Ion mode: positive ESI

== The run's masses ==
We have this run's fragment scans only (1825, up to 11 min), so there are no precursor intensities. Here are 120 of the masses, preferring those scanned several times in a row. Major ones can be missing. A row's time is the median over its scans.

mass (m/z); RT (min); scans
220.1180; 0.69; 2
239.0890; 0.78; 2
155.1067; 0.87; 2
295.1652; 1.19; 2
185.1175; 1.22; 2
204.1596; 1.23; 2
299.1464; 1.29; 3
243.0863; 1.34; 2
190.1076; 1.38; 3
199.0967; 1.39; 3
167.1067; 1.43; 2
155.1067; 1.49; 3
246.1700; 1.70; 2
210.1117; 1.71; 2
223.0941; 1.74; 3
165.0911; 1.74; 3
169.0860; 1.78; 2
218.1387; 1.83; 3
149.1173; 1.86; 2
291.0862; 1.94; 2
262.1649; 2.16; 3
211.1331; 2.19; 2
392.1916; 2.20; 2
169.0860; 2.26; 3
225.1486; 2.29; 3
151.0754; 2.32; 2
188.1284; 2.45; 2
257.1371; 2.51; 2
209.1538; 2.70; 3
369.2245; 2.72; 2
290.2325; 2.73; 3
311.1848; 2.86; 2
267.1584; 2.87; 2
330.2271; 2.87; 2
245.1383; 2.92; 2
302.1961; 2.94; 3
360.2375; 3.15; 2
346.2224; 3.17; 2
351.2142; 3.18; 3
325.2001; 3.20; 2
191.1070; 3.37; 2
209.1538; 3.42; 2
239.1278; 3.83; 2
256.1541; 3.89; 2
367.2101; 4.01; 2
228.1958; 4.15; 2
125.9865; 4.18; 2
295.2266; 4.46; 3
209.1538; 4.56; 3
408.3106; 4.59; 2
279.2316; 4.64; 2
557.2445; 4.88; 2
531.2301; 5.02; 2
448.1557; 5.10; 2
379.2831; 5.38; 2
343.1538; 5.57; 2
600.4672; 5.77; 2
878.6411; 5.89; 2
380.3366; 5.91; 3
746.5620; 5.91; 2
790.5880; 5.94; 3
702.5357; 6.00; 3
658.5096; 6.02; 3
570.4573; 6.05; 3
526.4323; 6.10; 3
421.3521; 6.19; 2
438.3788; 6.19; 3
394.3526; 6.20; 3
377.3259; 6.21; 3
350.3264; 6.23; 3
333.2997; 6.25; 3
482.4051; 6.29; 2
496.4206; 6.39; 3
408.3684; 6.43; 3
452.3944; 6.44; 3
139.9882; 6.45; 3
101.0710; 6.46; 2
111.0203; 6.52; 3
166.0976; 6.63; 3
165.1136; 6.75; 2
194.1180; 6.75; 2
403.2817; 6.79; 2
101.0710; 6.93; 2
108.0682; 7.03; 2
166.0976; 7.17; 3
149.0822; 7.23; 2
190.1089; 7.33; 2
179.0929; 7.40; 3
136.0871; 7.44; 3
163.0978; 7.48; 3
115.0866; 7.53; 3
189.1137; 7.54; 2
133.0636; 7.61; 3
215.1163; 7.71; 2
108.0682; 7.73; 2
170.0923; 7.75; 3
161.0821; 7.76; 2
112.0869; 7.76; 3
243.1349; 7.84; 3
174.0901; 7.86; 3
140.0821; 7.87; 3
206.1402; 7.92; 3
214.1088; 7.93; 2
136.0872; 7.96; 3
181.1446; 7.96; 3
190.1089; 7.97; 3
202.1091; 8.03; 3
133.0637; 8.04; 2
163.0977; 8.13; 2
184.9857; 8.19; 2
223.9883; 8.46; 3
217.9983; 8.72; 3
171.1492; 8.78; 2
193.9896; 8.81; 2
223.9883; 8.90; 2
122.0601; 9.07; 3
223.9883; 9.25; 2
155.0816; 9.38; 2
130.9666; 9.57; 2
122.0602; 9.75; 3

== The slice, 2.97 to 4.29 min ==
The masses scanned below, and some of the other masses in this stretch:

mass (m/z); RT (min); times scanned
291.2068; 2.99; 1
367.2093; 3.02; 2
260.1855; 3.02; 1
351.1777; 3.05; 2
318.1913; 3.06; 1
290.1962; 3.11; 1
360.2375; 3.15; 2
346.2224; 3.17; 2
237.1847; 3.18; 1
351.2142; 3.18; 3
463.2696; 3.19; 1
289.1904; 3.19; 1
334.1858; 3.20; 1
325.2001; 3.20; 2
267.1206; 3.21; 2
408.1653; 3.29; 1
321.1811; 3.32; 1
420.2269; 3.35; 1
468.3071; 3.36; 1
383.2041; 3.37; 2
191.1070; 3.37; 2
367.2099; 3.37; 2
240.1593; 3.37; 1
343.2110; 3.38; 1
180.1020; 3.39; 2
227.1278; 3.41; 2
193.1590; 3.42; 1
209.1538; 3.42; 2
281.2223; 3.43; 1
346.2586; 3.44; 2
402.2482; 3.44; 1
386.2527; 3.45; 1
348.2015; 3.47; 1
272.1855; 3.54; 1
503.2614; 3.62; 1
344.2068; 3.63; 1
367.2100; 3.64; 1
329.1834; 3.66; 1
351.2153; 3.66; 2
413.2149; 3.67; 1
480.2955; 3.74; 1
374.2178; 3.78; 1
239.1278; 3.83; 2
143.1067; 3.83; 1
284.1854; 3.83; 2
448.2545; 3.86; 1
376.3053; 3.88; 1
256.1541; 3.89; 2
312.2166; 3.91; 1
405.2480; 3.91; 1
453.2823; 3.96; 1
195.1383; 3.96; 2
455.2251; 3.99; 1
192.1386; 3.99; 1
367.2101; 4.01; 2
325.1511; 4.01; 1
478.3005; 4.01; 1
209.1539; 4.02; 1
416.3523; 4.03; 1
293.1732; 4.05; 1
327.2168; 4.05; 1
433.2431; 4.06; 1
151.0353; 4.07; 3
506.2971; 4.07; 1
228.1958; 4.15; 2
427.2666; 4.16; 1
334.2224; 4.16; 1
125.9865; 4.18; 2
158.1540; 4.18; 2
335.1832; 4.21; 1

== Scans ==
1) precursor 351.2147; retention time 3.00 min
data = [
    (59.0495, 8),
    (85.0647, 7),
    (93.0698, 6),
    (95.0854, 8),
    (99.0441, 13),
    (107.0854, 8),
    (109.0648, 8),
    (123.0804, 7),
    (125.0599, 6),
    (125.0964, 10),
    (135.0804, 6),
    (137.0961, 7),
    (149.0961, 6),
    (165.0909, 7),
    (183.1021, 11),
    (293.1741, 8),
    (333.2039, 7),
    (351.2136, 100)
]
Ion formula probably C18H32NaO5+. A better scan would help confirm this. Estimated probability 0.69.
Annotated peaks:
351.2136: C18H32NaO5+ precursor
333.2039: C18H30NaO4+ (H2O lost)
183.1021: C10H15O3+
165.0909: C10H13O2+
149.0961: C10H13O+
137.0961: C9H13O+
135.0804: C9H11O+
125.0964: C8H13O+
125.0599: C7H9O2+
123.0804: C8H11O+
109.0648: C7H9O+
107.0854: C8H11+
99.0441: C5H7O2+
95.0854: C7H11+
93.0698: C7H9+
85.0647: C5H9O+
59.0495: C3H7O+

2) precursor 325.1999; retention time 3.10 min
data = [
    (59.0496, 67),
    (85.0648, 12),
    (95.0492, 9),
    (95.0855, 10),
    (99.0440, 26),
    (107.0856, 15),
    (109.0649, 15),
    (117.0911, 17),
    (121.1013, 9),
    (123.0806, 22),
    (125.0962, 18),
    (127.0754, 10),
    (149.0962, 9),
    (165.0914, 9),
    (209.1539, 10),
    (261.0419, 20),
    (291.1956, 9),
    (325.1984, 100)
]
Ranked ion formulas (unconfirmed): C18H29O5+ 0.79. If C18H29O5+: fragment formulas: 209.1539 C13H21O2+, 165.0914 C10H13O2+, 149.0962 C10H13O+, 127.0754 C7H11O2+, 125.0962 C8H13O+, 123.0806 C8H11O+, 121.1013 C9H13+, 117.0911 C6H13O2+, 109.0649 C7H9O+, 107.0856 C8H11+, 99.0440 C5H7O2+, 95.0855 C7H11+, 95.0492 C6H7O+, 85.0648 C5H9O+, 59.0496 C3H7O+.

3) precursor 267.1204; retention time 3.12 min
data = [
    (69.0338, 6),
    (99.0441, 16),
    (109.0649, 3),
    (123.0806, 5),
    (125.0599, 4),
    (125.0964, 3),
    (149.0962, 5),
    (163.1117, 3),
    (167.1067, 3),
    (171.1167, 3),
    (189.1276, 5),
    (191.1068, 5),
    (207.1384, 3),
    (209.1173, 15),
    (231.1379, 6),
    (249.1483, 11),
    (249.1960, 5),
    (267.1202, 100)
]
C12H20NaO5+; most likely C12H20O5 as [M+Na]+. No structure assigned. Estimated probability 0.85.
Annotated peaks:
267.1202: C12H20NaO5+ precursor
209.1173: C12H17O3+
191.1068: C12H15O2+
167.1067: C10H15O2+
163.1117: C11H15O+
149.0962: C10H13O+
125.0964: C8H13O+
125.0599: C7H9O2+
123.0806: C8H11O+
109.0649: C7H9O+
99.0441: C5H7O2+
69.0338: C4H5O+

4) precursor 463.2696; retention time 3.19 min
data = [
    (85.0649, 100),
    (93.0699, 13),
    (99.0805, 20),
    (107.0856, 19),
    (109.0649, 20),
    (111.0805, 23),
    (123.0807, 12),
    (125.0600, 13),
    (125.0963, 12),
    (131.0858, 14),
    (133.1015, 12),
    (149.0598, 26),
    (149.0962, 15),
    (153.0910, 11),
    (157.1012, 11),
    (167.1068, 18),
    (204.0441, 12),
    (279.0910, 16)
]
Ranked ion formulas (unconfirmed): C26H39O7+ 0.65. If C26H39O7+: peaks explained: 167.1068 C10H15O2+, 157.1012 C12H13+, 153.0910 C9H13O2+, 149.0962 C10H13O+, 149.0598 C9H9O2+, 133.1015 C10H13+, 131.0858 C10H11+, 125.0963 C8H13O+, 125.0600 C7H9O2+, 123.0807 C8H11O+, 111.0805 C7H11O+, 109.0649 C7H9O+, 107.0856 C8H11+, 99.0805 C6H11O+, 93.0699 C7H9+, 85.0649 C5H9O+.

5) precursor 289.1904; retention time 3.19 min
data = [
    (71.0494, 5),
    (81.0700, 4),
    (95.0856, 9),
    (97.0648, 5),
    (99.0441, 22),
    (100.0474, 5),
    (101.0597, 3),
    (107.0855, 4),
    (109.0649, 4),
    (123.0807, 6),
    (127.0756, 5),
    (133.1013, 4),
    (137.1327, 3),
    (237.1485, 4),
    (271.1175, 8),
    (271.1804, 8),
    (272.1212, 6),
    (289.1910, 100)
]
Mass differences fit H2O to 271.1804. Ranked ion formulas (unconfirmed): C17H25N2O2+ 0.78. If right, neutral C17H24N2O2, [M+H]+. If C17H25N2O2+: fragments: 271.1804 C17H23N2O+, 137.1327 C10H17+, 133.1013 C10H13+, 127.0756 C7H11O2+, 123.0807 C8H11O+, 109.0649 C7H9O+, 107.0855 C8H11+, 101.0597 C5H9O2+, 99.0441 C5H7O2+, 97.0648 C6H9O+, 95.0856 C7H11+, 81.0700 C6H9+, 71.0494 C4H7O+.

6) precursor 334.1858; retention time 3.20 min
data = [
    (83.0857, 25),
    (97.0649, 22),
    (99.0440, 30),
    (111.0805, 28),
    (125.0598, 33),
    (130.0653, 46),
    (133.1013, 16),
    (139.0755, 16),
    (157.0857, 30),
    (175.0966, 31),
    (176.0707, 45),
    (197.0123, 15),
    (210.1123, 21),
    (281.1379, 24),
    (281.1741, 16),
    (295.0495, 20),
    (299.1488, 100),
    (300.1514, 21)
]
Composition C15H28NO7+; not identified further. A better scan would help confirm this. Estimated probability 0.94.
Annotated peaks:
299.1488: C15H23O6+ (H2O + NH3 lost)
281.1379: C15H21O5+ (2 H2O + NH3 lost)
176.0707: C10H10NO2+
175.0966: C8H15O4+
157.0857: C8H13O3+
139.0755: C8H11O2+
133.1013: C10H13+
125.0598: C7H9O2+
111.0805: C7H11O+
99.0440: C5H7O2+
97.0649: C6H9O+
83.0857: C6H11+

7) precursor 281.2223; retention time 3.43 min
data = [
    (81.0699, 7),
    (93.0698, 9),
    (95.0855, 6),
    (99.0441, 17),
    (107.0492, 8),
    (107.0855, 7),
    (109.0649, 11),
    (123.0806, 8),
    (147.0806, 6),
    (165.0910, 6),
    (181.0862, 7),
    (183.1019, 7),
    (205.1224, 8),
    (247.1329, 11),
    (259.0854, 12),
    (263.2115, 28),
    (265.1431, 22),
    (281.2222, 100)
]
Composition C16H29N2O2+; not identified further. Estimated probability 0.97.
Annotated peaks:
281.2222: C16H29N2O2+ precursor
263.2115: C16H27N2O+ (H2O lost)
165.0910: C10H13O2+
147.0806: C10H11O+
123.0806: C8H11O+
109.0649: C7H9O+
107.0855: C8H11+
107.0492: C7H7O+
99.0441: C5H7O2+
95.0855: C7H11+
93.0698: C7H9+
81.0699: C6H9+

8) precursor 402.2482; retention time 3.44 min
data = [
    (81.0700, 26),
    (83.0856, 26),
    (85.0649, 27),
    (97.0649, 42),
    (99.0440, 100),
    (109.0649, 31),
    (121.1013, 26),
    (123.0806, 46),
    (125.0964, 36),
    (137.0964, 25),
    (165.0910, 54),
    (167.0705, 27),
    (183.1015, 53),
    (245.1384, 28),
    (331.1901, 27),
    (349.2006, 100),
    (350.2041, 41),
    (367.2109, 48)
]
C20H36NO7+; most likely C20H32O7 as [M+NH4]+. No structure assigned. Estimated probability 0.96.
Annotated peaks:
367.2109: C20H31O6+ (H2O + NH3 lost)
349.2006: C20H29O5+ (2 H2O + NH3 lost)
331.1901: C20H27O4+
245.1384: C12H21O5+
183.1015: C10H15O3+
167.0705: C9H11O3+
165.0910: C10H13O2+
137.0964: C9H13O+
125.0964: C8H13O+
123.0806: C8H11O+
121.1013: C9H13+
109.0649: C7H9O+
99.0440: C5H7O2+
97.0649: C6H9O+
85.0649: C5H9O+
83.0856: C6H11+
81.0700: C6H9+

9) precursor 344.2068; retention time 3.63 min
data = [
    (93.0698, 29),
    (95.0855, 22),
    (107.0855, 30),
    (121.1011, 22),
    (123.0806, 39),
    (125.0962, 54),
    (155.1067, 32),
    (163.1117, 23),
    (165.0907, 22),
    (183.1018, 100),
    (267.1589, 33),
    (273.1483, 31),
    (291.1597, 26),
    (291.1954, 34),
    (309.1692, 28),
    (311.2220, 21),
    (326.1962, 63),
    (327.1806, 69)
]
Composition C17H30NO6+; not identified further. Estimated probability 0.94.
Annotated peaks:
327.1806: C17H27O6+ (NH3 lost)
326.1962: C17H28NO5+ (H2O lost)
309.1692: C17H25O5+ (H2O + NH3 lost)
291.1597: C17H23O4+ (2 H2O + NH3 lost)
273.1483: C17H21O3+
267.1589: C15H23O4+ (C2H7NO2 lost)
183.1018: C10H15O3+
165.0907: C10H13O2+
163.1117: C11H15O+
155.1067: C9H15O2+
125.0962: C8H13O+
123.0806: C8H11O+
121.1011: C9H13+
107.0855: C8H11+
95.0855: C7H11+
93.0698: C7H9+

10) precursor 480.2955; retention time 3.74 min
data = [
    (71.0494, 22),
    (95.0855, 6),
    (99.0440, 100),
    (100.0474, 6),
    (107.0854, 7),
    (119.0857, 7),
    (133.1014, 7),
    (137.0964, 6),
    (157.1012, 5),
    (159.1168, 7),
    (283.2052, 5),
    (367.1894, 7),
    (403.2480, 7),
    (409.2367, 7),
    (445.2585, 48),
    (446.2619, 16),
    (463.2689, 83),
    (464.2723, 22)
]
C26H42NO7+; most likely C26H38O7 as [M+NH4]+. No structure assigned. Estimated probability 0.98.
Annotated peaks:
463.2689: C26H39O7+ (NH3 lost)
445.2585: C26H37O6+ (H2O + NH3 lost)
409.2367: C26H33O4+
403.2480: C24H35O5+ (C2H7NO2 lost)
283.2052: C20H27O+
159.1168: C12H15+
157.1012: C12H13+
137.0964: C9H13O+
133.1014: C10H13+
119.0857: C9H11+
107.0854: C8H11+
99.0440: C5H7O2+
95.0855: C7H11+
71.0494: C4H7O+

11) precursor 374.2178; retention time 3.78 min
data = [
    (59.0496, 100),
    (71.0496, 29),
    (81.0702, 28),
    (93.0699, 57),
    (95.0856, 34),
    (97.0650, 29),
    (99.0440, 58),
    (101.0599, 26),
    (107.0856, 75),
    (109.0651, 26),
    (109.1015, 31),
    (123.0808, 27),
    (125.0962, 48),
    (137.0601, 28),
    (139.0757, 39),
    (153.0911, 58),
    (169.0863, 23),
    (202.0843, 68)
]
Ranked ion formulas (unconfirmed): C18H32NO7+ 0.83. If right, neutral C18H28O7, [M+NH4]+. If C18H32NO7+: fragment formulas: 169.0863 C9H13O3+, 153.0911 C9H13O2+, 139.0757 C8H11O2+, 137.0601 C8H9O2+, 125.0962 C8H13O+, 123.0808 C8H11O+, 109.1015 C8H13+, 109.0651 C7H9O+, 107.0856 C8H11+, 101.0599 C5H9O2+, 99.0440 C5H7O2+, 97.0650 C6H9O+, 95.0856 C7H11+, 93.0699 C7H9+, 81.0702 C6H9+, 71.0496 C4H7O+, 59.0496 C3H7O+.

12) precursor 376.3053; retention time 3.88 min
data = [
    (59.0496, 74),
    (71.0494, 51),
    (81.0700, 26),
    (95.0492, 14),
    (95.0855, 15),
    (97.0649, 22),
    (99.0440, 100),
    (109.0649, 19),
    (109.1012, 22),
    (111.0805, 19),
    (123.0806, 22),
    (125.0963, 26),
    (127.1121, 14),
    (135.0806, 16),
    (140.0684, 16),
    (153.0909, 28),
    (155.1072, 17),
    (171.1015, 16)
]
C20H42NO5+; most likely C20H38O5 as [M+NH4]+. No structure assigned. Estimated probability 0.79.
Annotated peaks:
171.1015: C9H15O3+
155.1072: C9H15O2+
153.0909: C9H13O2+
135.0806: C9H11O+
127.1121: C8H15O+
125.0963: C8H13O+
123.0806: C8H11O+
111.0805: C7H11O+
109.1012: C8H13+
109.0649: C7H9O+
99.0440: C5H7O2+
97.0649: C6H9O+
95.0855: C7H11+
95.0492: C6H7O+
81.0700: C6H9+
71.0494: C4H7O+
59.0496: C3H7O+

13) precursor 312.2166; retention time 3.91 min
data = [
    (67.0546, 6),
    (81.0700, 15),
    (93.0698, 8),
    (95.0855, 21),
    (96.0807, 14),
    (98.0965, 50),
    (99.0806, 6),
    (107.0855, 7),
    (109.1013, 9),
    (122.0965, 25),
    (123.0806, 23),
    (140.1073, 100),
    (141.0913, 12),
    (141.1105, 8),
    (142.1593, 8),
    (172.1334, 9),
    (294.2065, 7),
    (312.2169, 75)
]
Ion formula probably C17H30NO4+. A better scan would help confirm this. Estimated probability 0.88.
Annotated peaks:
312.2169: C17H30NO4+ precursor
294.2065: C17H28NO3+ (H2O lost)
172.1334: C9H18NO2+
142.1593: C9H20N+
141.0913: C8H13O2+
140.1073: C8H14NO+
123.0806: C8H11O+
122.0965: C8H12N+
109.1013: C8H13+
107.0855: C8H11+
99.0806: C6H11O+
98.0965: C6H12N+
96.0807: C6H10N+
95.0855: C7H11+
93.0698: C7H9+
81.0700: C6H9+
67.0546: C5H7+

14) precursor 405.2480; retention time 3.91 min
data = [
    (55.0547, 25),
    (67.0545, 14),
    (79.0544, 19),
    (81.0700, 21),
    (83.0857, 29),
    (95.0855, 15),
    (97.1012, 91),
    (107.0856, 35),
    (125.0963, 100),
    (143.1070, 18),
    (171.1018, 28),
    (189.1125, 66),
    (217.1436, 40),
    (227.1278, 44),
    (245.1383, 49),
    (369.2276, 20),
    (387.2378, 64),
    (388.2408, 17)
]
Ion formula probably C20H37O8+.
Annotated peaks:
387.2378: C20H35O7+ (H2O lost)
369.2276: C20H33O6+ (2 H2O lost)
245.1383: C12H21O5+
227.1278: C12H19O4+
217.1436: C11H21O4+
189.1125: C9H17O4+
171.1018: C9H15O3+
143.1070: C8H15O2+
125.0963: C8H13O+
107.0856: C8H11+
97.1012: C7H13+
95.0855: C7H11+
83.0857: C6H11+
81.0700: C6H9+
79.0544: C6H7+
67.0545: C5H7+
55.0547: C4H7+

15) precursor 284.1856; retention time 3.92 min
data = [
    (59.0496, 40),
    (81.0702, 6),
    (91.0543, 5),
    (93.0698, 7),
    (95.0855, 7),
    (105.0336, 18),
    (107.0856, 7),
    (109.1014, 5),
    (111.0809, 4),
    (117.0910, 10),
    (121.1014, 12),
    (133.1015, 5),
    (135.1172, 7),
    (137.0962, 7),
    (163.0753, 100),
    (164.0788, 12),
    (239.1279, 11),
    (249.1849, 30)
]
C15H26NO4+; most likely C15H22O4 as [M+NH4]+. No structure assigned. Much of the strong signal is not assigned to this ion.

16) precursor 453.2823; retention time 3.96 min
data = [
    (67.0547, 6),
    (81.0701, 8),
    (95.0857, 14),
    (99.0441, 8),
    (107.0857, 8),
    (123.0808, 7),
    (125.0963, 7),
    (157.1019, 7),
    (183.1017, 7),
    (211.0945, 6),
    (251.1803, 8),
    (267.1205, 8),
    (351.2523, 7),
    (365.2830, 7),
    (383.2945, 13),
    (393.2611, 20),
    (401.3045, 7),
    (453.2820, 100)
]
Mass differences fit C2H4O2 to 393.2611. Ranked ion formulas (unconfirmed): C29H41O2S+ 0.67. If C29H41O2S+: assigned product ions: 393.2611 C27H37S+, 383.2945 C26H39O2+, 365.2830 C26H37O+, 267.1205 C18H19S+, 251.1803 C19H23+, 157.1019 C12H13+, 125.0963 C8H13O+, 123.0808 C8H11O+, 107.0857 C8H11+, 99.0441 C5H7O2+, 95.0857 C7H11+, 81.0701 C6H9+, 67.0547 C5H7+.

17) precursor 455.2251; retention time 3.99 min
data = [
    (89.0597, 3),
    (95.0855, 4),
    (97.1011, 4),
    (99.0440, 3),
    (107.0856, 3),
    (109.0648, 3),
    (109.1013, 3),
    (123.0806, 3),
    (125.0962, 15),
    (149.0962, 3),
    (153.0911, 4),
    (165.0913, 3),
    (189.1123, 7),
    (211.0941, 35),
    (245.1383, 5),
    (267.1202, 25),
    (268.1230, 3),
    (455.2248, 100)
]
Ion formula probably C21H36NaO9+.
Annotated peaks:
455.2248: C21H36NaO9+ precursor
267.1202: C12H20NaO5+
245.1383: C12H21O5+
211.0941: C9H16NaO4+
189.1123: C9H17O4+
165.0913: C10H13O2+
153.0911: C9H13O2+
149.0962: C10H13O+
125.0962: C8H13O+
123.0806: C8H11O+
109.1013: C8H13+
109.0648: C7H9O+
107.0856: C8H11+
99.0440: C5H7O2+
97.1011: C7H13+
95.0855: C7H11+
89.0597: C4H9O2+

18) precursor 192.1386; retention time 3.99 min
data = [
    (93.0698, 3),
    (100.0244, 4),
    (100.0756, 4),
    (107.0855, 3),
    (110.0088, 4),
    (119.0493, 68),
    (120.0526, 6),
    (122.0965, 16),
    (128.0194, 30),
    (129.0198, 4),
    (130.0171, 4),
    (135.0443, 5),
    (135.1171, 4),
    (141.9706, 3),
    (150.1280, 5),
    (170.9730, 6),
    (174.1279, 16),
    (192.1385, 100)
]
C12H18NO+; most likely C12H17NO as [M+H]+. No structure assigned. Estimated probability 0.75.
Ranked candidates for C12H17NO [M+H]+:
DEET, CCN(CC)C(=O)c1cccc(C)c1: 0.36
N,N-diethyl-4-methylbenzamide, CCN(CC)C(=O)c1ccc(C)cc1: 0.07
none of these: 0.57
Annotated peaks:
192.1385: C12H18NO+ precursor
174.1279: C12H16N+ (H2O lost)
150.1280: C10H16N+ (C2H2O lost)
135.1171: C10H15+ (C2H3NO lost)
122.0965: C8H12N+ (C4H6O lost)
119.0493: C8H7O+ (C4H11N lost)
107.0855: C8H11+ (C4H7NO lost)
100.0756: C5H10NO+ (C7H8 lost)
93.0698: C7H9+ (C5H9NO lost)

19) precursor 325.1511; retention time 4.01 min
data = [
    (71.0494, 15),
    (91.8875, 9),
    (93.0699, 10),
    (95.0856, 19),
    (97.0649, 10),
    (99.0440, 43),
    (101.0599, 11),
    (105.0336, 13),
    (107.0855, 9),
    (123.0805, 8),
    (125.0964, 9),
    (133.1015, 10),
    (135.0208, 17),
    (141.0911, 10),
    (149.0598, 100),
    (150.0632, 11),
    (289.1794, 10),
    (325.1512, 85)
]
Ion formula probably C17H22N2NaO3+. Another ion of the same compound would help confirm this. Estimated probability 0.64.
Annotated peaks:
325.1512: C17H22N2NaO3+ precursor
149.0598: C9H9O2+
141.0911: C8H13O2+
133.1015: C10H13+
125.0964: C8H13O+
123.0805: C8H11O+
107.0855: C8H11+
105.0336: C7H5O+
101.0599: C5H9O2+
99.0440: C5H7O2+
97.0649: C6H9O+
95.0856: C7H11+
93.0699: C7H9+
71.0494: C4H7O+

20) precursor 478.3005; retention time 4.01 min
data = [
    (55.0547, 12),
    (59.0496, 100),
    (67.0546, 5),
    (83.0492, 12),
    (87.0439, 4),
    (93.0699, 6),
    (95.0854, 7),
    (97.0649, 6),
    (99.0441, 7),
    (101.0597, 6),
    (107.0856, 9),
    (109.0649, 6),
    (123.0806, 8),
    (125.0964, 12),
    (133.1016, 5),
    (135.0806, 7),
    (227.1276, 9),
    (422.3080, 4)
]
C23H44NO9+; most likely C23H40O9 as [M+NH4]+. No structure assigned. Estimated probability 0.84.
Annotated peaks:
227.1276: C12H19O4+
135.0806: C9H11O+
133.1016: C10H13+
125.0964: C8H13O+
123.0806: C8H11O+
109.0649: C7H9O+
107.0856: C8H11+
101.0597: C5H9O2+
99.0441: C5H7O2+
97.0649: C6H9O+
95.0854: C7H11+
93.0699: C7H9+
87.0439: C4H7O2+
83.0492: C5H7O+
67.0546: C5H7+
59.0496: C3H7O+
55.0547: C4H7+

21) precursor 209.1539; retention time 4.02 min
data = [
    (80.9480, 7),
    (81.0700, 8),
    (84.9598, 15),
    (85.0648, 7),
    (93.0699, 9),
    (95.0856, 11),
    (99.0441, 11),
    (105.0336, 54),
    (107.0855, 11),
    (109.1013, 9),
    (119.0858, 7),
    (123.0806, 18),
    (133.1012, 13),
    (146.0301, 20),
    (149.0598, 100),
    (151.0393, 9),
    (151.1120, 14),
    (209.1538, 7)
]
Ion formula probably C13H21O2+. Much of the strong signal is not assigned to this ion.

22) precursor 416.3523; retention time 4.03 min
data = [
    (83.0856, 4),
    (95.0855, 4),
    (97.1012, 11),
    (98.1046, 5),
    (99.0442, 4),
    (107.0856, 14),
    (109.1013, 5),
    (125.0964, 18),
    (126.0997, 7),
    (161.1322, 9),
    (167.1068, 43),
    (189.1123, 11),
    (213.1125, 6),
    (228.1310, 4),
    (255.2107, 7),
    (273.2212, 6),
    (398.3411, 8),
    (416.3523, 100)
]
Tentatively Tomatidine, CC1CCC2(NC1)OC1CC3C4CCC5CC(O)CCC5(C)C4CCC3(C)C1C2C or a related isomer (C27H45NO2, [M+H]+). Estimated probability 0.68.
Ranked candidates for C27H45NO2 [M+H]+:
Tomatidine, CC1CCC2(NC1)OC1CC3C4CCC5CC(O)CCC5(C)C4CCC3(C)C1C2C: 0.18
C=C(CN)CCC1OC2CC3C4CCC5CC(O)CCC5(C)C4CCC3(C)C2C1C: 0.03
none of these: 0.79
Annotated peaks:
416.3523: C27H46NO2+ precursor
398.3411: C27H44NO+ (H2O lost)
273.2212: C19H29O+
255.2107: C19H27+
167.1068: C10H15O2+
161.1322: C12H17+
125.0964: C8H13O+
109.1013: C8H13+
107.0856: C8H11+
99.0442: C5H7O2+
97.1012: C7H13+
95.0855: C7H11+
83.0856: C6H11+

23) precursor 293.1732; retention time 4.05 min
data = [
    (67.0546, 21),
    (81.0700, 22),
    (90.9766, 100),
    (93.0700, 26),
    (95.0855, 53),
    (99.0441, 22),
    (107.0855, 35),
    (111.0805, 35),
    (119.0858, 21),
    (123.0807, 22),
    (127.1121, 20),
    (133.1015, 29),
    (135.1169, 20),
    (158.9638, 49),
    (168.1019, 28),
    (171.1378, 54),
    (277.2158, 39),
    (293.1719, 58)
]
Ion formula probably C15H26NaO4+. Another ion of the same compound would help confirm this. Estimated probability 0.89.
Annotated peaks:
293.1719: C15H26NaO4+ precursor
171.1378: C10H19O2+
135.1169: C10H15+
133.1015: C10H13+
127.1121: C8H15O+
123.0807: C8H11O+
119.0858: C9H11+
111.0805: C7H11O+
107.0855: C8H11+
99.0441: C5H7O2+
95.0855: C7H11+
93.0700: C7H9+
81.0700: C6H9+
67.0546: C5H7+

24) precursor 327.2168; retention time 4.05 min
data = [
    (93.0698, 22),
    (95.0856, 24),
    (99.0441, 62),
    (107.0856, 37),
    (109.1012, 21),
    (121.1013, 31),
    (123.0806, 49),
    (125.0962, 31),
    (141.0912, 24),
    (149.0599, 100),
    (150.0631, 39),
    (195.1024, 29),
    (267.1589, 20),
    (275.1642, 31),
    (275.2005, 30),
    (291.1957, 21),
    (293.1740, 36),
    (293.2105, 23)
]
Ion formula probably C18H31O5+. A better scan would help confirm this. Estimated probability 0.86.
Annotated peaks:
293.1740: C17H25O4+
291.1957: C18H27O3+ (2 H2O lost)
275.1642: C17H23O3+
267.1589: C15H23O4+ (C3H8O lost)
195.1024: C11H15O3+
149.0599: C9H9O2+
141.0912: C8H13O2+
125.0962: C8H13O+
123.0806: C8H11O+
121.1013: C9H13+
109.1012: C8H13+
107.0856: C8H11+
99.0441: C5H7O2+
95.0856: C7H11+
93.0698: C7H9+

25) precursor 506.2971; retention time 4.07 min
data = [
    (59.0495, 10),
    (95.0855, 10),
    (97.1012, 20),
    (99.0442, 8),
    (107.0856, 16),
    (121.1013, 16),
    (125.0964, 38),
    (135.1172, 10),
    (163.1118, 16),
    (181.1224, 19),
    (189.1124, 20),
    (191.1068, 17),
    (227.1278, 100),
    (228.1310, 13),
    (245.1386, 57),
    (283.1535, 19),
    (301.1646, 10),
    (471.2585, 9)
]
Ion formula probably C24H44NO10+. Estimated probability 0.88.
Annotated peaks:
471.2585: C24H39O9+ (H2O + NH3 lost)
301.1646: C15H25O6+
283.1535: C15H23O5+
245.1386: C12H21O5+
227.1278: C12H19O4+
191.1068: C12H15O2+
189.1124: C9H17O4+
181.1224: C11H17O2+
163.1118: C11H15O+
135.1172: C10H15+
125.0964: C8H13O+
121.1013: C9H13+
107.0856: C8H11+
99.0442: C5H7O2+
97.1012: C7H13+
95.0855: C7H11+
59.0495: C3H7O+

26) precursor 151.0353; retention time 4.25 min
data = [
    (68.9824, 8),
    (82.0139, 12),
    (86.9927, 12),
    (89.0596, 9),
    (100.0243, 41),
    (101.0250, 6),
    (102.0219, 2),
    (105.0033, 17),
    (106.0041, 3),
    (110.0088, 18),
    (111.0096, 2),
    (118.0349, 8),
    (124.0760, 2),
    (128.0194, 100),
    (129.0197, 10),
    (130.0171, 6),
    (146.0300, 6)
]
Likely magnesium adduct ion: MgC5H7N2O2+. Estimated probability 0.79.

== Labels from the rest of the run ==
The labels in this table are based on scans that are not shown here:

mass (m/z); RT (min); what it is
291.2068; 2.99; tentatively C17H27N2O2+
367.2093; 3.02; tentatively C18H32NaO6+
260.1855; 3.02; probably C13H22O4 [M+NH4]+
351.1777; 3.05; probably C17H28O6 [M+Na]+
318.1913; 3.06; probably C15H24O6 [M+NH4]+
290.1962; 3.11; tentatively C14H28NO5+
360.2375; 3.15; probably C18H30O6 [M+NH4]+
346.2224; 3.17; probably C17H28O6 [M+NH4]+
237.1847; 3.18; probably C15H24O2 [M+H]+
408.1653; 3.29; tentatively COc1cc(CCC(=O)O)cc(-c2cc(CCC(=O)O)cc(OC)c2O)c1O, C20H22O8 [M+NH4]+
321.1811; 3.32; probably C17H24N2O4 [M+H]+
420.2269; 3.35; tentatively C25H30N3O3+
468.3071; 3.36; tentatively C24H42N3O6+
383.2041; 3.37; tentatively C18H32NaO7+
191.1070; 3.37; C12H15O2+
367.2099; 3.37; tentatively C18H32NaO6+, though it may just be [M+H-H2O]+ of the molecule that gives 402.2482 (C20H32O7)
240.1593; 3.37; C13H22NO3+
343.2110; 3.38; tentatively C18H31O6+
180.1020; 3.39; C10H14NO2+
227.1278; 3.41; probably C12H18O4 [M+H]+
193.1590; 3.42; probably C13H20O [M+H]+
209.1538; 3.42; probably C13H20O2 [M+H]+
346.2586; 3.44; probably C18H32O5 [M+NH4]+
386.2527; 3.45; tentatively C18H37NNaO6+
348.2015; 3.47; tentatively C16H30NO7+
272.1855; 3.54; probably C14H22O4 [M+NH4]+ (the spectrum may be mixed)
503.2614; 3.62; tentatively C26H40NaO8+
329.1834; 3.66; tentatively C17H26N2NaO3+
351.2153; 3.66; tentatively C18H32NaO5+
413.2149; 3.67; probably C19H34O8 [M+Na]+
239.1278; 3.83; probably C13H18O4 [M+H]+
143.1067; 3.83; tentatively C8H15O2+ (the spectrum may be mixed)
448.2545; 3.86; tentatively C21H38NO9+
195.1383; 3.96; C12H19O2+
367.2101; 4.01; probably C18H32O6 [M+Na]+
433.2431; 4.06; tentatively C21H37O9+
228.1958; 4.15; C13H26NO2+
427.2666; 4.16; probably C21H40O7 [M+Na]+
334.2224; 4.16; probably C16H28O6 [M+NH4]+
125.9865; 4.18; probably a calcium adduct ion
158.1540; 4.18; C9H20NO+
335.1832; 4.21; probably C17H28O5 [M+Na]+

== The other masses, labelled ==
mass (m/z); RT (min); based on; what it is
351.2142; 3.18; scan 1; tentatively C18H32NaO5+
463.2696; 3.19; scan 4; unassigned
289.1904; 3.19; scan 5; unassigned
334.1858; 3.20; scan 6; probably C15H28NO7+
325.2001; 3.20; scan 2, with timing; probably [M+H-H2O]+ of the molecule that gives 360.2375 (C18H30O6)
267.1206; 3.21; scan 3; probably C12H20O5 [M+Na]+
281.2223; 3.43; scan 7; C16H29N2O2+
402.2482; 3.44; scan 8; probably C20H32O7 [M+NH4]+
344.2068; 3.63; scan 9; C17H30NO6+
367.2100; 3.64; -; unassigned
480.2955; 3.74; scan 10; probably C26H38O7 [M+NH4]+
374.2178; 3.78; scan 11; unassigned
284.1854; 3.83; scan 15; probably C15H22O4 [M+NH4]+ (the spectrum may be mixed)
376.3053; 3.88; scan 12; probably C20H38O5 [M+NH4]+
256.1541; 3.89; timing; probably [M+NH4]+ of the molecule that gives 239.1278 (C13H18O4)
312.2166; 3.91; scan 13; tentatively C17H30NO4+
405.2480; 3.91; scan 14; tentatively C20H37O8+
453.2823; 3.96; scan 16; unassigned
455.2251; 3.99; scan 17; tentatively C21H36NaO9+
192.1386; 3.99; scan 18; probably C12H17NO [M+H]+
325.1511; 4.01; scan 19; tentatively C17H22N2NaO3+
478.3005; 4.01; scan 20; probably C23H40O9 [M+NH4]+
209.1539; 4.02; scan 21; tentatively C13H21O2+ (the spectrum may be mixed)
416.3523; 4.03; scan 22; tentatively Tomatidine or an isomer, C27H45NO2 [M+H]+
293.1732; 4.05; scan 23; tentatively C15H26NaO4+
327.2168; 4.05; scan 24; tentatively C18H31O5+
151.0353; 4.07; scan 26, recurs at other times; probably a magnesium adduct ion (perhaps background, or a peak's tail)
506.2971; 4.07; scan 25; tentatively C24H44NO10+

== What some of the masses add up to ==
- At 3.15 min, 2 masses probably come from one molecule, C18H30O6: 360.2375 [M+NH4]+ and 325.2001 [M+H-H2O]+.
- At 3.83 min, 2 masses probably come from one molecule, C13H18O4: 239.1278 [M+H]+ and 256.1541 [M+NH4]+.